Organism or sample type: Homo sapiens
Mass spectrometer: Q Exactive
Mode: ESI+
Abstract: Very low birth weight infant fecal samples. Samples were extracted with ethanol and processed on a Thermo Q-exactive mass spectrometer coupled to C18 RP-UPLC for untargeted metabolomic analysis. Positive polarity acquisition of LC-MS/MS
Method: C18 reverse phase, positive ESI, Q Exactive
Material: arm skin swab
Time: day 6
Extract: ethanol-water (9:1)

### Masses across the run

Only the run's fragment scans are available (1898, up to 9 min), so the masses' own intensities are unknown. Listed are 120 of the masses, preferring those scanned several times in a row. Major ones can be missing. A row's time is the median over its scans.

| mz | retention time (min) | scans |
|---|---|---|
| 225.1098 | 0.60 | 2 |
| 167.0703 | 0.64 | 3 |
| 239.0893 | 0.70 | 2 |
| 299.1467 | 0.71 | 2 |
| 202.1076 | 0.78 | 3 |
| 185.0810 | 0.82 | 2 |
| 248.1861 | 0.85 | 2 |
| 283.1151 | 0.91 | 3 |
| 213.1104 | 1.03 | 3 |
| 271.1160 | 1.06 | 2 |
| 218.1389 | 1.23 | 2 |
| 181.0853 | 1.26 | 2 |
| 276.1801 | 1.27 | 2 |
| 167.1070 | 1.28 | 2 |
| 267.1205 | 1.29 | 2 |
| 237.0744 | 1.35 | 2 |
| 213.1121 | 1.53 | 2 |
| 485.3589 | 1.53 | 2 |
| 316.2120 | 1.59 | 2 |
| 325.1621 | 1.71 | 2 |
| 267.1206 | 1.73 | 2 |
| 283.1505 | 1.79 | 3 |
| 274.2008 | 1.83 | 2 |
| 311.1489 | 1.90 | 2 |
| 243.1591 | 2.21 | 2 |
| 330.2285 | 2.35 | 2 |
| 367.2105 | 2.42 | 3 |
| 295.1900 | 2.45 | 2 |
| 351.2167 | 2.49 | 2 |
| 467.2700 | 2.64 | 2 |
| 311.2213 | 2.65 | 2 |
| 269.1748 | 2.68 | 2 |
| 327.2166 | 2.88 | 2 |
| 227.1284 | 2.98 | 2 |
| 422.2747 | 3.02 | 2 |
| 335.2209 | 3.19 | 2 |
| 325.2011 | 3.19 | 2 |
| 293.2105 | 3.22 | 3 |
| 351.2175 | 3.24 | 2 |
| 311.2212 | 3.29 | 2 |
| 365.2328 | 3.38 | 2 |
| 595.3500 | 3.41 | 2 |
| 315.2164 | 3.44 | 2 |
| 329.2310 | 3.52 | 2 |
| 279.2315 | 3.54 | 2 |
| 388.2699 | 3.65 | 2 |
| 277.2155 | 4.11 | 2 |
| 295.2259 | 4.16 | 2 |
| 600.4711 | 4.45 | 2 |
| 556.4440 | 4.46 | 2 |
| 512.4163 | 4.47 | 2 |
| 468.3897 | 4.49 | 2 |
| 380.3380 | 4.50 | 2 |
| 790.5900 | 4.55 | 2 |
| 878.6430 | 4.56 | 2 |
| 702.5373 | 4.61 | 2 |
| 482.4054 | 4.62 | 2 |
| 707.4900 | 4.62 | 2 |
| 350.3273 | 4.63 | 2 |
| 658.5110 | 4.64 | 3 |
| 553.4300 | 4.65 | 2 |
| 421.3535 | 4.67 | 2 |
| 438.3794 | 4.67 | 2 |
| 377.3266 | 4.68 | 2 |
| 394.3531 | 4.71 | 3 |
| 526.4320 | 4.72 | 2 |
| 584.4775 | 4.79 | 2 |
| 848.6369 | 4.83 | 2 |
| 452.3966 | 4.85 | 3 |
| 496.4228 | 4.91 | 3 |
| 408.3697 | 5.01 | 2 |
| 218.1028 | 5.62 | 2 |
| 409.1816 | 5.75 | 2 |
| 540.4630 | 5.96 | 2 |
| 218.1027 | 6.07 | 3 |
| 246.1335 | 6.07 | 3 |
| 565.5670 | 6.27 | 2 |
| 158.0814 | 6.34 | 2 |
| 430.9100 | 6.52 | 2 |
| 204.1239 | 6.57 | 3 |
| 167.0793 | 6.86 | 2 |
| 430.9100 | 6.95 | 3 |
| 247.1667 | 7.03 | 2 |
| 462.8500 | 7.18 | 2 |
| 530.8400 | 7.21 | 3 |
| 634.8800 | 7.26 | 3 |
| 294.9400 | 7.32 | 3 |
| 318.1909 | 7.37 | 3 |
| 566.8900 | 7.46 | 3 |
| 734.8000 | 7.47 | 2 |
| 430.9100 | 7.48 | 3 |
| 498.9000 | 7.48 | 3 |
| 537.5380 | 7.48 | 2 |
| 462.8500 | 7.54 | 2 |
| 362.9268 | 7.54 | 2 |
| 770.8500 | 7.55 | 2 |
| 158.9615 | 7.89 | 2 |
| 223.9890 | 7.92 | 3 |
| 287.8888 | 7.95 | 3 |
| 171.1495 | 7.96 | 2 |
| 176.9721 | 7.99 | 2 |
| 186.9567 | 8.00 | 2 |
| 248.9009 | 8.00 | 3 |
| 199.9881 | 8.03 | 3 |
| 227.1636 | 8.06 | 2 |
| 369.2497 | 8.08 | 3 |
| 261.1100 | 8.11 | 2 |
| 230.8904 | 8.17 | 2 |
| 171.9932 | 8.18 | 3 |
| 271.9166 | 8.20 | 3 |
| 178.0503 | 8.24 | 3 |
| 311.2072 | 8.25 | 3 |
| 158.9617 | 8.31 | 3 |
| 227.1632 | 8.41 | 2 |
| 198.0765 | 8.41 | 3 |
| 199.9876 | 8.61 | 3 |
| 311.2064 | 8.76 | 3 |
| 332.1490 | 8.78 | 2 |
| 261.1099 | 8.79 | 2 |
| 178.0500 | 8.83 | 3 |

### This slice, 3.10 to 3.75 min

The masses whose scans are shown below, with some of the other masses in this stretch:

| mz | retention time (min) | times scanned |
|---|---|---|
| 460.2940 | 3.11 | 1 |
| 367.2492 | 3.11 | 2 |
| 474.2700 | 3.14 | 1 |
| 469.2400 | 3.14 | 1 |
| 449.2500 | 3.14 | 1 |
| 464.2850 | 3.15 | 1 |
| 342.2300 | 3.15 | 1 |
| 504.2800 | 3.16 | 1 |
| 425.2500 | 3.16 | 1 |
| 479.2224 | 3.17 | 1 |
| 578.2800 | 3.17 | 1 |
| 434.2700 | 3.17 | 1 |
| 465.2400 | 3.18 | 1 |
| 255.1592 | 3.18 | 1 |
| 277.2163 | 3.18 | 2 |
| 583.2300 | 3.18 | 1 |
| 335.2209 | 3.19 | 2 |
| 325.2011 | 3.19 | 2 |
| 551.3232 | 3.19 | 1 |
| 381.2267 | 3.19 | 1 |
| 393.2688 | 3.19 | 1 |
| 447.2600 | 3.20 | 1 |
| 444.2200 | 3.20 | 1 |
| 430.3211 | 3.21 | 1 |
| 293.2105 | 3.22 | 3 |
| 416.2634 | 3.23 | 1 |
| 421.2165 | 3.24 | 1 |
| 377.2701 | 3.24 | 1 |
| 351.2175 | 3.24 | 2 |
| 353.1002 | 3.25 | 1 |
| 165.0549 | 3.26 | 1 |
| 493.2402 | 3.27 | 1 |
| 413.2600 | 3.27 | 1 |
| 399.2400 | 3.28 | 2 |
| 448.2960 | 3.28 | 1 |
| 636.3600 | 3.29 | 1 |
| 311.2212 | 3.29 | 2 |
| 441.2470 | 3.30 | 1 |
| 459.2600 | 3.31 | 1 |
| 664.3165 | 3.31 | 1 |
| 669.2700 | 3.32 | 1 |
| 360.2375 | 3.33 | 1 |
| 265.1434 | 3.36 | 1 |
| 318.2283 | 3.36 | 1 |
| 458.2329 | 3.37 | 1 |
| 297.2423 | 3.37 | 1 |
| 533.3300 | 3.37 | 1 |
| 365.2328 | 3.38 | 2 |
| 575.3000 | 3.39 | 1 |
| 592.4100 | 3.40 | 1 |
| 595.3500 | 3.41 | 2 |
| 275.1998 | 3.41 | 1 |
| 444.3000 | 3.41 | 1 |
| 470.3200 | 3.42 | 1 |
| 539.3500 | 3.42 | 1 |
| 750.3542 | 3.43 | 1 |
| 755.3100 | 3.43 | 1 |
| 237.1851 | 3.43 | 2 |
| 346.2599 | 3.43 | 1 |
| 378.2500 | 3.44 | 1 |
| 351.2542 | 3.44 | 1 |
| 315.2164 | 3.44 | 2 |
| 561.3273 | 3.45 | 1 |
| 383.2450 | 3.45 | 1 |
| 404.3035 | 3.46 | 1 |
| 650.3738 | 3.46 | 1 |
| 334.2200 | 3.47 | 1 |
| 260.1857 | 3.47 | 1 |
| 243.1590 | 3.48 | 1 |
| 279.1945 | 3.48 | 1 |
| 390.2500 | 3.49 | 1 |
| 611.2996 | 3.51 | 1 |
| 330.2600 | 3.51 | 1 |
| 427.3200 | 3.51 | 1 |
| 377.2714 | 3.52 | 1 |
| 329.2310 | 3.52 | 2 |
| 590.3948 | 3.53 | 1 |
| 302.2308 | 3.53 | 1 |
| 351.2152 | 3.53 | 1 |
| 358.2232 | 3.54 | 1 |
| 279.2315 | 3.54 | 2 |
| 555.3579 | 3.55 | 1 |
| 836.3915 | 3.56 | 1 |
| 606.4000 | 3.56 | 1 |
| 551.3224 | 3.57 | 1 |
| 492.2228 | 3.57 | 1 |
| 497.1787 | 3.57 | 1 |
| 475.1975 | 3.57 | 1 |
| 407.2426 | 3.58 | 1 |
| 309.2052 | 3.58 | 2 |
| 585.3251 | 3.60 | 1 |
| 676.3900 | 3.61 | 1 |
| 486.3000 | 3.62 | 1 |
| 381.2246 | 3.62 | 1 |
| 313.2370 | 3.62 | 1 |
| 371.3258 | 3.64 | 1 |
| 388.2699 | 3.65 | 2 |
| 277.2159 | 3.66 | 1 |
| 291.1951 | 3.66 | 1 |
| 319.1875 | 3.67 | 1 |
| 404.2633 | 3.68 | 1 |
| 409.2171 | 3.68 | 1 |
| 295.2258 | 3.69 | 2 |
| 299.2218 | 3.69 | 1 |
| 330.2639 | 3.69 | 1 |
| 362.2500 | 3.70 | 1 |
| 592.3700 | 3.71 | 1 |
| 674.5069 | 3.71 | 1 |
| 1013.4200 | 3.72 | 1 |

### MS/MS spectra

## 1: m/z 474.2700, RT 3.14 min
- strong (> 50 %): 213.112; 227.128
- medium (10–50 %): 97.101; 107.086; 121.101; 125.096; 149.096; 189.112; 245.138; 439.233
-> Best ion formula, uncertain: C23H40NO9+. Another ion of the same compound would help confirm this. (p = 0.55).
Peak assignments: 97.101 = C7H13+ | 107.086 = C8H11+ | 121.101 = C9H13+ | 125.096 = C8H13O+ | 149.096 = C10H13O+ | 189.112 = C9H17O4+ | 213.112 = C11H17O4+ | 227.128 = C12H19O4+ | 245.138 = C12H21O5+ | 439.233 = C23H35O8+ (loss of H2O + NH3)

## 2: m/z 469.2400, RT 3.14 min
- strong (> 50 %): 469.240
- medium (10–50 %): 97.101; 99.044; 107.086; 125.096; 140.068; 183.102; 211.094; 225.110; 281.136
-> Likely formula C22H38O9 ([M+Na]+, ion C22H38NaO9+). This scan alone may not settle the call. (p = 0.89).
Peak assignments: 97.101 = C7H13+ | 99.044 = C5H7O2+ | 107.086 = C8H11+ | 125.096 = C8H13O+ | 183.102 = C10H15O3+ | 211.094 = C9H16NaO4+ | 225.110 = C10H18NaO4+ | 281.136 = C13H22NaO5+ (loss of C9H16O4) | 469.240 = C22H38NaO9+ (precursor)

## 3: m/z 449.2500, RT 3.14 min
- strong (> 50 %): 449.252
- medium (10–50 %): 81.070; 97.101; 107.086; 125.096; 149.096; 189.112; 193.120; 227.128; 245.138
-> Likely formula C23H38O7 ([M+Na]+, ion C23H38NaO7+). This scan alone may not settle the call. (p = 0.72).
Peak assignments: 81.070 = C6H9+ | 97.101 = C7H13+ | 107.086 = C8H11+ | 125.096 = C8H13O+ | 149.096 = C10H13O+ | 189.112 = C9H17O4+ | 193.120 = C10H18NaO2+ | 227.128 = C12H19O4+ | 245.138 = C12H21O5+ | 449.252 = C23H38NaO7+ (precursor)

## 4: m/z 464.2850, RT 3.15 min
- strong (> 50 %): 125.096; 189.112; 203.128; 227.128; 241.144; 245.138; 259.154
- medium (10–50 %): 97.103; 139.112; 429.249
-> Elutes with scan 2, and together they fit one molecule, C22H38O9, as [M+Na]+ there and [M+NH4]+ here. The ion is then C22H42NO9+.
Peak assignments: 125.096 = C8H13O+ | 139.112 = C9H15O+ | 189.112 = C9H17O4+ | 203.128 = C10H19O4+ | 227.128 = C12H19O4+ | 241.144 = C13H21O4+ | 245.138 = C12H21O5+ | 259.154 = C13H23O5+ | 429.249 = C22H37O8+ (loss of H2O + NH3)

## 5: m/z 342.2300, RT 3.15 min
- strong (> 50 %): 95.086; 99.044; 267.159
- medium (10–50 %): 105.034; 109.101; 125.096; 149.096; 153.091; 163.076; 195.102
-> Likely formula C18H28O5 ([M+NH4]+, ion C18H32NO5+). This scan alone may not settle the call. (p = 0.82).
Peak assignments: 95.086 = C7H11+ | 99.044 = C5H7O2+ | 105.034 = C7H5O+ | 109.101 = C8H13+ | 125.096 = C8H13O+ | 149.096 = C10H13O+ (loss of C8H19NO4) | 153.091 = C9H13O2+ (loss of C9H19NO3) | 163.076 = C10H11O2+ | 195.102 = C11H15O3+ (loss of C7H17NO2) | 267.159 = C15H23O4+ (loss of C3H9NO)

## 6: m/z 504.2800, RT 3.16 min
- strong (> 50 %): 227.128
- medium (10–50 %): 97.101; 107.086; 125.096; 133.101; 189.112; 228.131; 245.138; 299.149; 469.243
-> Losses from the precursor: H2O + NH3 to 469.243. Small ions: 133.101 C10H13+, 107.086 C8H11+, 97.101 C7H13+. Ranked ion formulas (unconfirmed): C24H42NO10+, score 0.50.

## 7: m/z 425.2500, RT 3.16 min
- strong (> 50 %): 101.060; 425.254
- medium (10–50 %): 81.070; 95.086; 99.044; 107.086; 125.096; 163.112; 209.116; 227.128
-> Best ion formula, uncertain: C21H38NaO7+. This scan alone may not settle the call. (p = 0.72).
Peak assignments: 81.070 = C6H9+ | 95.086 = C7H11+ | 99.044 = C5H7O2+ | 101.060 = C5H9O2+ | 107.086 = C8H11+ | 125.096 = C8H13O+ | 163.112 = C11H15O+ | 209.116 = C10H18NaO3+ | 227.128 = C12H19O4+ (loss of C9H19NaO3) | 425.254 = C21H38NaO7+ (precursor)

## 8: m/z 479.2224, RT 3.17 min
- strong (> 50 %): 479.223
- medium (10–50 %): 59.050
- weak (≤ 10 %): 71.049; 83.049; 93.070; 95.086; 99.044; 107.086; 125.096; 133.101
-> Small ions: 133.101 C10H13+, 107.086 C8H11+, 95.086 C7H11+, 93.070 C7H9+, 59.050 C3H7O+. Ranked ion formulas (unconfirmed): C32H31O4+, score 0.33; C20H35N2O11+, score 0.17.

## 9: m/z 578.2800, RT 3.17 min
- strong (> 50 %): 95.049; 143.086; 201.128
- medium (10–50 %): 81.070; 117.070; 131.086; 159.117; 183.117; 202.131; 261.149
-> Likely formula C26H40O13 ([M+NH4]+, ion C26H44NO13+). (p = 0.88).
Peak assignments: 81.070 = C6H9+ | 95.049 = C6H7O+ | 117.070 = C9H9+ | 131.086 = C10H11+ | 143.086 = C11H11+ | 159.117 = C12H15+ | 183.117 = C14H15+ | 201.128 = C14H17O+ | 261.149 = C16H21O3+

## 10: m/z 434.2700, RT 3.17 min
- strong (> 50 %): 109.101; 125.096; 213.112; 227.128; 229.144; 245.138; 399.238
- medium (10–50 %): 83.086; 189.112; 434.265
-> Small ions: 109.101 C8H13+, 83.086 C6H11+.

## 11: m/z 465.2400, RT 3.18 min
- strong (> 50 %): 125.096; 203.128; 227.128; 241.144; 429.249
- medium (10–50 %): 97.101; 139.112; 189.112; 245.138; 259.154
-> Small ions: 97.101 C7H13+.

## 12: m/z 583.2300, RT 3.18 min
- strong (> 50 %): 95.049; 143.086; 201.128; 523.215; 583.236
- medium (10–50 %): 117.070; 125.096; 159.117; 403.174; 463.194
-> Small ions: 159.117 C12H15+, 143.086 C11H11+, 117.070 C9H9+.

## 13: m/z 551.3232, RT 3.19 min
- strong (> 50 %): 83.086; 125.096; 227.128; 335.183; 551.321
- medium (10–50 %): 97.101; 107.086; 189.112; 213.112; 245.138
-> Small ions: 107.086 C8H11+, 97.101 C7H13+, 83.086 C6H11+.

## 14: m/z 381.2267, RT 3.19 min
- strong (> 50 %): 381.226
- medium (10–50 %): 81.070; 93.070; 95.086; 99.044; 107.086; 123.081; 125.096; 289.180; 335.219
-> Best ion formula, uncertain: C21H33O6+. (p = 0.64).
Peak assignments: 81.070 = C6H9+ | 93.070 = C7H9+ | 95.086 = C7H11+ | 99.044 = C5H7O2+ | 107.086 = C8H11+ | 123.081 = C8H11O+ | 125.096 = C8H13O+ | 289.180 = C18H25O3+ (loss of C3H8O3) | 381.226 = C21H33O6+ (precursor)

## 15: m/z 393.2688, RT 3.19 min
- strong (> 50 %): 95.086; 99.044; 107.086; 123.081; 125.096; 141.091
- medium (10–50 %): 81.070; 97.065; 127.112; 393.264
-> Small ions: 107.086 C8H11+, 95.086 C7H11+, 81.070 C6H9+. Ranked ion formulas (unconfirmed): C17H37N4O6+, score 0.33; C20H41O5S+, score 0.09.

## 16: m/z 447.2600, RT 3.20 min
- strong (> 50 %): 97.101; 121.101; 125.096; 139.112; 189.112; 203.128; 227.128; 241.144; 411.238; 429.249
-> Elutes with scan 2, and together they fit one molecule, C22H38O9, as [M+Na]+ there and [M+H]+ here. That would make the ion C22H39O9+.
Peak assignments: 97.101 = C7H13+ | 121.101 = C9H13+ | 125.096 = C8H13O+ | 139.112 = C9H15O+ | 189.112 = C9H17O4+ | 203.128 = C10H19O4+ | 227.128 = C12H19O4+ | 241.144 = C13H21O4+ | 411.238 = C22H35O7+ (loss of 2 H2O) | 429.249 = C22H37O8+ (loss of H2O)

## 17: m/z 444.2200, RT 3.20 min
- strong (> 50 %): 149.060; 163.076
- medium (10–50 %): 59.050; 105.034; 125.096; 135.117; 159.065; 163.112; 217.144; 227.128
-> Best ion formula, uncertain: C21H34NO9+. This scan alone may not settle the call. (p = 0.69).
Peak assignments: 59.050 = C3H7O+ | 105.034 = C7H5O+ | 125.096 = C8H13O+ | 135.117 = C10H15+ | 149.060 = C9H9O2+ | 159.065 = C7H11O4+ | 163.076 = C10H11O2+ | 163.112 = C11H15O+ | 217.144 = C11H21O4+ | 227.128 = C12H19O4+

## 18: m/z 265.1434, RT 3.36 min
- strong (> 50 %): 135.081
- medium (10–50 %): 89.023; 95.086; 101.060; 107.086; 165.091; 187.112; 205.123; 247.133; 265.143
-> The ion is C15H21O4+. (p = 1.00).
Peak assignments: 89.023 = C3H5O3+ (loss of C12H16O) | 95.086 = C7H11+ (loss of C8H10O4) | 101.060 = C5H9O2+ (loss of C10H12O2) | 107.086 = C8H11+ (loss of C7H10O4) | 135.081 = C9H11O+ (loss of C6H10O3) | 165.091 = C10H13O2+ (loss of C5H8O2) | 187.112 = C13H15O+ (loss of C2H6O3) | 205.123 = C13H17O2+ (loss of C2H4O2) | 247.133 = C15H19O3+ (loss of H2O) | 265.143 = C15H21O4+ (precursor)

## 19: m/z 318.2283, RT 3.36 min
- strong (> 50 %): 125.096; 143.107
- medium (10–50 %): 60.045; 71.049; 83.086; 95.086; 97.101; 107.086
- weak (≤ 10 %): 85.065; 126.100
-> Likely formula C16H28O5 ([M+NH4]+, ion C16H32NO5+). (p = 0.99).
Peak assignments: 71.049 = C4H7O+ | 83.086 = C6H11+ | 85.065 = C5H9O+ | 95.086 = C7H11+ | 97.101 = C7H13+ | 107.086 = C8H11+ | 125.096 = C8H13O+ (loss of C8H19NO4) | 143.107 = C8H15O2+ (loss of C8H17NO3)

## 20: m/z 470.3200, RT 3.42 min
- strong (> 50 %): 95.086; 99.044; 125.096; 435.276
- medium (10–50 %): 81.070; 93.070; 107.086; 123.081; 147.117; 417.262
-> Small ions: 147.117 C11H15+, 107.086 C8H11+, 95.086 C7H11+, 93.070 C7H9+, 81.070 C6H9+.

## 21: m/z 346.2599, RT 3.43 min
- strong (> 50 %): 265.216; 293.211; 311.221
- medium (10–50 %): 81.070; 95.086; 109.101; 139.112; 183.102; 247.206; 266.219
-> Likely formula C18H32O5 ([M+NH4]+, ion C18H36NO5+). (p = 0.99).
Peak assignments: 81.070 = C6H9+ | 95.086 = C7H11+ | 109.101 = C8H13+ | 139.112 = C9H15O+ | 183.102 = C10H15O3+ | 247.206 = C17H27O+ | 265.216 = C17H29O2+ | 293.211 = C18H29O3+ (loss of 2 H2O + NH3) | 311.221 = C18H31O4+ (loss of H2O + NH3)

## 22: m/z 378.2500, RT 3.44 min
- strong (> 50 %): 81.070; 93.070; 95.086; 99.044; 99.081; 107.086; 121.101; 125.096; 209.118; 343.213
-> The ion is C18H36NO7+. Another ion of the same compound would help confirm this. (p = 0.91).
Peak assignments: 81.070 = C6H9+ | 93.070 = C7H9+ | 95.086 = C7H11+ | 99.044 = C5H7O2+ | 99.081 = C6H11O+ | 107.086 = C8H11+ | 121.101 = C9H13+ | 125.096 = C8H13O+ | 343.213 = C18H31O6+ (loss of H2O + NH3)

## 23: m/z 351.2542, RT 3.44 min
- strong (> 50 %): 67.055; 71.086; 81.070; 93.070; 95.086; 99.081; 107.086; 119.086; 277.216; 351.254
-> The ion is C21H35O4+. (p = 1.00).
Peak assignments: 67.055 = C5H7+ | 71.086 = C5H11+ | 81.070 = C6H9+ | 93.070 = C7H9+ | 95.086 = C7H11+ | 99.081 = C6H11O+ | 107.086 = C8H11+ | 119.086 = C9H11+ | 277.216 = C18H29O2+ (loss of C3H6O2) | 351.254 = C21H35O4+ (precursor)

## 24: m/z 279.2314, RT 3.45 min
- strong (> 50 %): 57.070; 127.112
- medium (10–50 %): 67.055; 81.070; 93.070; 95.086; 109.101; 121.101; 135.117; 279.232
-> The ion is C18H31O2+. (p = 1.00).
Peak assignments: 57.070 = C4H9+ | 67.055 = C5H7+ | 81.070 = C6H9+ (loss of C12H22O2) | 93.070 = C7H9+ (loss of C11H22O2) | 95.086 = C7H11+ (loss of C11H20O2) | 109.101 = C8H13+ (loss of C10H18O2) | 121.101 = C9H13+ (loss of C9H18O2) | 127.112 = C8H15O+ (loss of C10H16O) | 135.117 = C10H15+ (loss of C8H16O2) | 279.232 = C18H31O2+ (precursor)

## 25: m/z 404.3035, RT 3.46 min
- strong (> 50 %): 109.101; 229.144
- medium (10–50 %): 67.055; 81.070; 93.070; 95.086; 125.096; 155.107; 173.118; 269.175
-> Likely formula C21H38O6 ([M+NH4]+, ion C21H42NO6+). (p = 0.98).
Peak assignments: 67.055 = C5H7+ | 81.070 = C6H9+ | 93.070 = C7H9+ | 95.086 = C7H11+ | 109.101 = C8H13+ | 125.096 = C8H13O+ | 155.107 = C9H15O2+ | 173.118 = C9H17O3+ | 229.144 = C12H21O4+ (loss of C9H21NO2)

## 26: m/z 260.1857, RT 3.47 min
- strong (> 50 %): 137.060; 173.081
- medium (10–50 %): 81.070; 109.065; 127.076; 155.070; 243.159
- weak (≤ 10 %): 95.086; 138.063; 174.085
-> Likely formula C13H22O4 ([M+NH4]+, ion C13H26NO4+). (p = 0.99).
Peak assignments: 81.070 = C6H9+ (loss of C7H17NO4) | 95.086 = C7H11+ (loss of C6H15NO4) | 109.065 = C7H9O+ | 127.076 = C7H11O2+ (loss of C6H15NO2) | 137.060 = C8H9O2+ | 173.081 = C8H13O4+ (loss of C5H13N) | 243.159 = C13H23O4+ (loss of NH3)

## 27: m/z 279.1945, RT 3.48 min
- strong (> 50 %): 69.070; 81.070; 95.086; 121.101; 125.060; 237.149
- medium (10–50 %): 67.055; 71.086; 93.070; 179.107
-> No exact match. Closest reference: FA 18:3;O ([M+H-H2O]+ 277.2162), shifted by +1.9793 (+O -CH2). That gives C17H27O3+. The link is tentative.
Peak assignments: 67.055 = C5H7+ | 69.070 = C5H9+ | 71.086 = C5H11+ | 81.070 = C6H9+ (loss of C11H18O3) | 93.070 = C7H9+ (loss of C10H18O3) | 95.086 = C7H11+ (loss of C10H16O3) | 121.101 = C9H13+ (loss of C8H14O3) | 179.107 = C11H15O2+ (loss of C6H12O) | 237.149 = C14H21O3+ (loss of C3H6)

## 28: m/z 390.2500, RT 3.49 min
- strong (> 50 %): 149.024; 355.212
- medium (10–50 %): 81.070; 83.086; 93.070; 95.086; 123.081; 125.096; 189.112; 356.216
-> Best ion formula, uncertain: C19H36NO7+. Another ion of the same compound would help confirm this. (p = 0.54).
Peak assignments: 81.070 = C6H9+ | 83.086 = C6H11+ | 93.070 = C7H9+ | 95.086 = C7H11+ | 123.081 = C8H11O+ | 125.096 = C8H13O+ | 149.024 = C8H5O3+ | 189.112 = C9H17O4+ | 355.212 = C19H31O6+ (loss of H2O + NH3)

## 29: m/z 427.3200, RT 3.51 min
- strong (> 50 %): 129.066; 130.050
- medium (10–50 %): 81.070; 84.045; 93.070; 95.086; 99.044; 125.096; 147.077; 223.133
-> Small ions: 147.077 C5H11N2O3+, 130.050 C5H8NO3+, 129.066 C5H9N2O2+, 95.086 C7H11+, 93.070 C7H9+, 84.045 C4H6NO+, 81.070 C6H9+. Commonly read as 84.045 (glutamate or glutamine fragment), though other structures fit.

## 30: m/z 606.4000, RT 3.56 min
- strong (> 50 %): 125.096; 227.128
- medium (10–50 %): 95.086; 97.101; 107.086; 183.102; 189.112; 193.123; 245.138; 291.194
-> Small ions: 107.086 C8H11+, 97.101 C7H13+, 95.086 C7H11+. Ranked ion formulas (unconfirmed): C34H56NO8+, score 0.42.

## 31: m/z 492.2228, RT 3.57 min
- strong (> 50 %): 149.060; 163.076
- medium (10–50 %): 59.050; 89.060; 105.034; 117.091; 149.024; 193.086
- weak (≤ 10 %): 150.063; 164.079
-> Likely formula C25H30O9 ([M+NH4]+, ion C25H34NO9+). (p = 0.98).
Peak assignments: 59.050 = C3H7O+ | 89.060 = C4H9O2+ | 105.034 = C7H5O+ | 117.091 = C6H13O2+ | 149.024 = C8H5O3+ | 149.060 = C9H9O2+ | 163.076 = C10H11O2+ | 193.086 = C11H13O3+

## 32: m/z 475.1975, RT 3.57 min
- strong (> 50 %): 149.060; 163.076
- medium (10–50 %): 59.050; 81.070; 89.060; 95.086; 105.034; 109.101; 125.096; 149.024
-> Appears at about the same time as scan 31, and the two masses fit one molecule, C25H30O9, as [M+NH4]+ there and [M+H]+ here. Tentatively O=C(OCCOCCOCCOCCOCCOC(=O)c1ccccc1)C(=O)c1ccccc1 or a related isomer (C25H30O9, [M+H]+). (p = 0.50).
Ranked candidates for C25H30O9 [M+H]+: O=C(OCCOCCOCCOCCOCCOC(=O)c1ccccc1)C(=O)c1ccccc1 (0.16) | other (0.84)
Peak assignments: 59.050 = C3H7O+ | 81.070 = C6H9+ | 89.060 = C4H9O2+ | 95.086 = C7H11+ | 105.034 = C7H5O+ | 109.101 = C8H13+ | 125.096 = C8H13O+ | 149.024 = C8H5O3+ | 149.060 = C9H9O2+ | 163.076 = C10H11O2+

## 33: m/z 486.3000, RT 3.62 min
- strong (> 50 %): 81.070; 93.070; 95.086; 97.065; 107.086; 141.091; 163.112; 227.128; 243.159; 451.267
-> Small ions: 107.086 C8H11+, 95.086 C7H11+, 93.070 C7H9+, 81.070 C6H9+. Ranked ion formulas (unconfirmed): C24H44N3O5S+, score 0.10.

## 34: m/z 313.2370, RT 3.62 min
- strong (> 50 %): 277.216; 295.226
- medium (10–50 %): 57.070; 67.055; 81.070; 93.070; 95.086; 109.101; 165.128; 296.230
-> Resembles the [M+H-H2O]+ spectrum of FA 18:2;O3 (m/z 311.2217); the precursor differs by +H2. Ion formula C18H33O4+. The link is tentative.
Peak assignments: 57.070 = C4H9+ | 67.055 = C5H7+ | 81.070 = C6H9+ | 93.070 = C7H9+ | 95.086 = C7H11+ | 109.101 = C8H13+ | 165.128 = C11H17O+ (loss of C7H16O3) | 277.216 = C18H29O2+ (loss of 2 H2O) | 295.226 = C18H31O3+ (loss of H2O)

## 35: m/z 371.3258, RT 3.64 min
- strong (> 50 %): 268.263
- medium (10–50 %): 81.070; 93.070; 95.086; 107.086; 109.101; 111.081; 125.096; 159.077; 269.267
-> Best ion formula, uncertain: C21H43N2O3+. (p = 0.84).
Peak assignments: 81.070 = C6H9+ | 93.070 = C7H9+ | 95.086 = C7H11+ | 107.086 = C8H11+ | 109.101 = C8H13+ | 111.081 = C7H11O+ | 125.096 = C8H13O+ | 159.077 = C6H11N2O3+ | 268.263 = C17H34NO+ (loss of C4H9NO2)

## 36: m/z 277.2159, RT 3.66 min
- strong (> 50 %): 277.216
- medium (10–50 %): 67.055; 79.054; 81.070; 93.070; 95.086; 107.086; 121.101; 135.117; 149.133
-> The ion is C18H29O2+. (p = 1.00).
Peak assignments: 67.055 = C5H7+ | 79.054 = C6H7+ (loss of C12H22O2) | 81.070 = C6H9+ (loss of C12H20O2) | 93.070 = C7H9+ (loss of C11H20O2) | 95.086 = C7H11+ (loss of C11H18O2) | 107.086 = C8H11+ (loss of C10H18O2) | 121.101 = C9H13+ (loss of C9H16O2) | 135.117 = C10H15+ (loss of C8H14O2) | 149.133 = C11H17+ (loss of C7H12O2) | 277.216 = C18H29O2+ (precursor)

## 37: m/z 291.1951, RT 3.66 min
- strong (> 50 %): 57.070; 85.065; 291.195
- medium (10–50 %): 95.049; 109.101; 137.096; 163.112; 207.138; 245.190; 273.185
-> The ion is C18H27O3+. (p = 0.99).
Peak assignments: 57.070 = C4H9+ | 85.065 = C5H9O+ | 95.049 = C6H7O+ (loss of C12H20O2) | 109.101 = C8H13+ (loss of C10H14O3) | 137.096 = C9H13O+ (loss of C9H14O2) | 163.112 = C11H15O+ (loss of C7H12O2) | 207.138 = C13H19O2+ (loss of C5H8O) | 245.190 = C17H25O+ (loss of CH2O2) | 273.185 = C18H25O2+ (loss of H2O) | 291.195 = C18H27O3+ (precursor)

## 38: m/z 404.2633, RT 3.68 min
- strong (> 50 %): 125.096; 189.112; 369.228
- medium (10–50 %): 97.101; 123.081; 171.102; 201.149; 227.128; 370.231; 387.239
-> Likely formula C20H34O7 ([M+NH4]+, ion C20H38NO7+). (p = 0.96).
Peak assignments: 97.101 = C7H13+ | 123.081 = C8H11O+ | 125.096 = C8H13O+ | 171.102 = C9H15O3+ | 189.112 = C9H17O4+ | 201.149 = C11H21O3+ | 227.128 = C12H19O4+ (loss of C8H19NO3) | 369.228 = C20H33O6+ (loss of H2O + NH3) | 387.239 = C20H35O7+ (loss of NH3)

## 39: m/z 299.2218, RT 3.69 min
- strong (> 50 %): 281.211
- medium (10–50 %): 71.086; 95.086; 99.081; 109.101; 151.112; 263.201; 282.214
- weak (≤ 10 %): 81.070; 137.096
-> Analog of FA 18:2;O; mass difference +1.9793, +O -CH2. That gives C17H30O4 ([M+H]+). The scaffold is a hypothesis.
Peak assignments: 71.086 = C5H11+ | 81.070 = C6H9+ | 95.086 = C7H11+ | 99.081 = C6H11O+ | 109.101 = C8H13+ (loss of C9H18O4) | 137.096 = C9H13O+ (loss of C8H18O3) | 151.112 = C10H15O+ (loss of C7H16O3) | 263.201 = C17H27O2+ (loss of 2 H2O) | 281.211 = C17H29O3+ (loss of H2O)

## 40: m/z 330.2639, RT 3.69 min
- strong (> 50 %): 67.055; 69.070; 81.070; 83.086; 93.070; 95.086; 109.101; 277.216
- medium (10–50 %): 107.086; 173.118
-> The ion is C18H36NO4+. (p = 1.00).
Peak assignments: 67.055 = C5H7+ | 69.070 = C5H9+ | 81.070 = C6H9+ | 83.086 = C6H11+ | 93.070 = C7H9+ | 95.086 = C7H11+ | 107.086 = C8H11+ | 109.101 = C8H13+ | 173.118 = C9H17O3+ (loss of C9H19NO) | 277.216 = C18H29O2+ (loss of 2 H2O + NH3)

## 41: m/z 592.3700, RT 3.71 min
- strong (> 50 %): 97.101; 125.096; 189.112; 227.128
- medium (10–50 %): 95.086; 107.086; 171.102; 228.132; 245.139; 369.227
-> Likely formula C29H50O11 ([M+NH4]+, ion C29H54NO11+). (p = 0.96).
Peak assignments: 95.086 = C7H11+ | 97.101 = C7H13+ | 107.086 = C8H11+ | 125.096 = C8H13O+ | 171.102 = C9H15O3+ | 189.112 = C9H17O4+ | 227.128 = C12H19O4+ | 245.139 = C12H21O5+ | 369.227 = C20H33O6+

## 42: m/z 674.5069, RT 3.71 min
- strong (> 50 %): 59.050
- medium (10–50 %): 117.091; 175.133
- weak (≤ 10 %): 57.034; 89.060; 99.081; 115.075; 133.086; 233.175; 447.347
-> PPG (11), CC(O)COC(C)COC(C)COC(C)COC(C)COC(C)COC(C)COC(C)COC(C)COC(C)COC(C)CO; C33H68O12, [M+NH4]+. No standard was run. (p = 0.93).
Ranked candidates for C33H68O12 [M+NH4]+: PPG (11), CC(O)COC(C)COC(C)COC(C)COC(C)COC(C)COC(C)COC(C)COC(C)COC(C)COC(C)CO (0.93) | other (0.07)
Peak assignments: 57.034 = C3H5O+ | 59.050 = C3H7O+ | 89.060 = C4H9O2+ | 115.075 = C6H11O2+ | 117.091 = C6H13O2+ | 133.086 = C6H13O3+ | 175.133 = C9H19O3+ | 233.175 = C12H25O4+

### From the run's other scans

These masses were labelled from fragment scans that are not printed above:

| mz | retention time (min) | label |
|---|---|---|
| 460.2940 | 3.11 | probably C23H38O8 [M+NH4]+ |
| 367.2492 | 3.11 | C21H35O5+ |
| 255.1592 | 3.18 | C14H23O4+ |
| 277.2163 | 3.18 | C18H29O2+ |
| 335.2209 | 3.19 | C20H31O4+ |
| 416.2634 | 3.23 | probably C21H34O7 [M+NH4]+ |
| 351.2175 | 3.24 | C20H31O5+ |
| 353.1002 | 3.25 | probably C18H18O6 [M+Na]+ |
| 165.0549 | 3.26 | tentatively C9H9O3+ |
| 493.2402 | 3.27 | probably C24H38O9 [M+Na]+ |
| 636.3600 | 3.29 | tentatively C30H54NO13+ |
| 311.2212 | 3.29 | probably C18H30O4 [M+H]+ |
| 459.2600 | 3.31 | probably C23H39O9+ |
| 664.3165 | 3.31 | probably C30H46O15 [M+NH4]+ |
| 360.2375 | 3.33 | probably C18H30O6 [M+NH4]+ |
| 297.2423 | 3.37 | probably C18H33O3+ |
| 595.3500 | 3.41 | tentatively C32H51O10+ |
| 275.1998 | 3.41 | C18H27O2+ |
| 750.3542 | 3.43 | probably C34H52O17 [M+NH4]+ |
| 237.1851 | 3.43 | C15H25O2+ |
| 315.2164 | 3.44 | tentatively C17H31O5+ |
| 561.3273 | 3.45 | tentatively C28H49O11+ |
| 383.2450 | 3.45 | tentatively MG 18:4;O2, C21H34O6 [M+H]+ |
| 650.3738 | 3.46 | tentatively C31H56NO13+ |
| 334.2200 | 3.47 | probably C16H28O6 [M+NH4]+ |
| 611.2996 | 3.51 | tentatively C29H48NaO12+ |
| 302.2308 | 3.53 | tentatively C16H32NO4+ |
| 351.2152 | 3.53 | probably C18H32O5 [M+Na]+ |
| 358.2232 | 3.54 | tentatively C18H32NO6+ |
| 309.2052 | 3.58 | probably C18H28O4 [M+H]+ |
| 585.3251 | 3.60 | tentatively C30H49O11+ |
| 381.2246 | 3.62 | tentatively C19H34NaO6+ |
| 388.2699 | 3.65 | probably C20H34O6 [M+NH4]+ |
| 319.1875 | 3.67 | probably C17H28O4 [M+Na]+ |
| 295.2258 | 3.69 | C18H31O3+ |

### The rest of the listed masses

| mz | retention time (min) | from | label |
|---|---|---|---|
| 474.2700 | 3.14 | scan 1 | tentatively C23H40NO9+ |
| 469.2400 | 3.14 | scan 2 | probably C22H38O9 [M+Na]+ |
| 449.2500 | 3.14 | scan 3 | probably C23H38O7 [M+Na]+ |
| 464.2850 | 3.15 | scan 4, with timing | probably [M+NH4]+ of the molecule that gives 469.2400 (C22H38O9) |
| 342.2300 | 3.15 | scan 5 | probably C18H28O5 [M+NH4]+ |
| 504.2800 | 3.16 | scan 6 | not assigned |
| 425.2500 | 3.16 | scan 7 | tentatively C21H38NaO7+ |
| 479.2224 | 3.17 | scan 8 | not assigned |
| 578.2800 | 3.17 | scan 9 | probably C26H40O13 [M+NH4]+ |
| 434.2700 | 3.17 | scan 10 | not assigned |
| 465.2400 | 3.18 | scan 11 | not assigned |
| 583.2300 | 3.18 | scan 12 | not assigned |
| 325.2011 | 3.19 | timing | probably [M+H]+ of the molecule that gives 342.2300 (C18H28O5) |
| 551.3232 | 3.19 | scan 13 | not assigned |
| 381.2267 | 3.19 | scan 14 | tentatively C21H33O6+ |
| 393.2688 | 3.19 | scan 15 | not assigned |
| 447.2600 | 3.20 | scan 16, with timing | probably [M+H]+ of the molecule that gives 469.2400 (C22H38O9) |
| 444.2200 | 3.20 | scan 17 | tentatively C21H34NO9+ |
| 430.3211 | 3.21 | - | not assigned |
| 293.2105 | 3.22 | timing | probably [M+H-H2O]+ of the molecule that gives 311.2212 (C18H30O4) |
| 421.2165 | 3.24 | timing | probably [M+Na]+ of the molecule that gives 416.2634 (C21H34O7) |
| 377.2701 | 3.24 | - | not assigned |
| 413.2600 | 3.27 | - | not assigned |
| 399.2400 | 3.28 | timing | probably [M+H]+ of the molecule that gives 416.2634 (C21H34O7) |
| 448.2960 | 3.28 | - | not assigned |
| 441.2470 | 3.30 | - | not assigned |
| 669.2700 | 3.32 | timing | probably [M+Na]+ of the molecule that gives 664.3165 (C30H46O15) |
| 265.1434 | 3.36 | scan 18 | C15H21O4+ |
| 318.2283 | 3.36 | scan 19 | probably C16H28O5 [M+NH4]+ |
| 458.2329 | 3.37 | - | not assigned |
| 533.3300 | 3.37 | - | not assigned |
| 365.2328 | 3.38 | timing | probably [M+H-H2O]+ of the molecule that gives 383.2450 (tentatively MG 18:4;O2) |
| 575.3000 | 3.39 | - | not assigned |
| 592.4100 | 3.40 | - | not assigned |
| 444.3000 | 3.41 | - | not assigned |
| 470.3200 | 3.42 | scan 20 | not assigned |
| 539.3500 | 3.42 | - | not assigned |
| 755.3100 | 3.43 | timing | probably [M+Na]+ of the molecule that gives 750.3542 (C34H52O17) |
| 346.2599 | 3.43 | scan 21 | probably C18H32O5 [M+NH4]+ |
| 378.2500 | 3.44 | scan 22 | probably C18H36NO7+ |
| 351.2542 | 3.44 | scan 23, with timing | probably [M+H-2H2O]+ of the molecule that gives 404.3035 (C21H38O6) |
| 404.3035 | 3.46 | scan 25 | probably C21H38O6 [M+NH4]+ |
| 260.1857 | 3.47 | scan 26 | probably C13H22O4 [M+NH4]+ |
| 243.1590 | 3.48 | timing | probably [M+H]+ of the molecule that gives 260.1857 (C13H22O4) |
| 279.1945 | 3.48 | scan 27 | C17H27O3+ |
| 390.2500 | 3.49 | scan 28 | tentatively C19H36NO7+ |
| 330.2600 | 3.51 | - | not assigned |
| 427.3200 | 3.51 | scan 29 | not assigned |
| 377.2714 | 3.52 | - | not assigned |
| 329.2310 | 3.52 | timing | probably [M+H]+ of the molecule that gives 351.2152 (C18H32O5) |
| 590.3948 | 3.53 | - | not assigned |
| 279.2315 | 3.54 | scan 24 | C18H31O2+ |
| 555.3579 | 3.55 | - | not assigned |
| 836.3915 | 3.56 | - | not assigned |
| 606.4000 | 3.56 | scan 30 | not assigned |
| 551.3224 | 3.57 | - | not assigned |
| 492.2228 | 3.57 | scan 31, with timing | probably [M+NH4]+ of the molecule that gives 475.1975 (C25H30O9), usually a lab contaminant |
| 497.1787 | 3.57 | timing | probably [M+Na]+ of the molecule that gives 475.1975 (C25H30O9), usually a lab contaminant |
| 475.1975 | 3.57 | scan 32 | tentatively O=C(OCCOCCOCCOCCOCCOC(=O)c1ccccc1)C(=O)c1ccccc1 or an isomer, C25H30O9 [M+H]+, usually a lab contaminant |
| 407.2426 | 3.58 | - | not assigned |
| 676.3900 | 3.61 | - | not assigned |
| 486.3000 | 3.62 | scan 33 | not assigned |
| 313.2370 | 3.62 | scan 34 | C18H33O4+ |
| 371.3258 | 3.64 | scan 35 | tentatively C21H43N2O3+ |
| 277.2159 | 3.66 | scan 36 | C18H29O2+ |
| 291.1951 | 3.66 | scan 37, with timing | probably [M+H-H2O]+ of the molecule that gives 309.2052 (C18H28O4) |
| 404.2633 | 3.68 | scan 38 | probably C20H34O7 [M+NH4]+ |
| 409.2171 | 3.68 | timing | probably [M+Na]+ of the molecule that gives 404.2633 (C20H34O7) |
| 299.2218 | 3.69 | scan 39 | probably C17H30O4 [M+H]+ |
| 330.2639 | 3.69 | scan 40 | C18H36NO4+ |
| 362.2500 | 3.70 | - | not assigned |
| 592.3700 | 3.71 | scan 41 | probably C29H50O11 [M+NH4]+ |
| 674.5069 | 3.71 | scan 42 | PPG (11), C33H68O12 [M+NH4]+, usually a lab contaminant |
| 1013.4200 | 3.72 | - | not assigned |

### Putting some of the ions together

- At 3.14 min, 3 masses probably come from one molecule, C22H38O9: 469.2400 [M+Na]+, 447.2600 [M+H]+ and 464.2850 [M+NH4]+.
- At 3.15 min, 2 masses probably come from one molecule, C18H28O5: 342.2300 [M+NH4]+ and 325.2011 [M+H]+.
- At 3.23 min, 3 masses probably come from one molecule, C21H34O7: 416.2634 [M+NH4]+, 399.2400 [M+H]+ and 421.2165 [M+Na]+.
- At 3.29 min, 2 masses probably come from one molecule, C18H30O4: 311.2212 [M+H]+ and 293.2105 [M+H-H2O]+.
- At 3.31 min, 2 masses probably come from one molecule, C30H46O15: 664.3165 [M+NH4]+ and 669.2700 [M+Na]+.
- At 3.43 min, 2 masses probably come from one molecule, C34H52O17: 750.3542 [M+NH4]+ and 755.3100 [M+Na]+.
- At 3.45 min, 2 masses probably come from one molecule, tentatively MG 18:4;O2 (C21H34O6): 383.2450 [M+H]+ and 365.2328 [M+H-H2O]+.
- At 3.46 min, 2 masses probably come from one molecule, C21H38O6: 404.3035 [M+NH4]+ and 351.2542 [M+H-2H2O]+.
- At 3.47 min, 2 masses probably come from one molecule, C13H22O4: 260.1857 [M+NH4]+ and 243.1590 [M+H]+.
- At 3.53 min, 2 masses probably come from one molecule, C18H32O5: 351.2152 [M+Na]+ and 329.2310 [M+H]+.
- At 3.57 min, 3 masses probably come from one molecule, tentatively O=C(OCCOCCOCCOCCOCCOC(=O)c1ccccc1)C(=O)c1ccccc1 or an isomer (C25H30O9), usually a lab contaminant: 475.1975 [M+H]+, 497.1787 [M+Na]+ and 492.2228 [M+NH4]+.
- At 3.58 min, 2 masses probably come from one molecule, C18H28O4: 309.2052 [M+H]+ and 291.1951 [M+H-H2O]+.
- At 3.68 min, 2 masses probably come from one molecule, C20H34O7: 404.2633 [M+NH4]+ and 409.2171 [M+Na]+.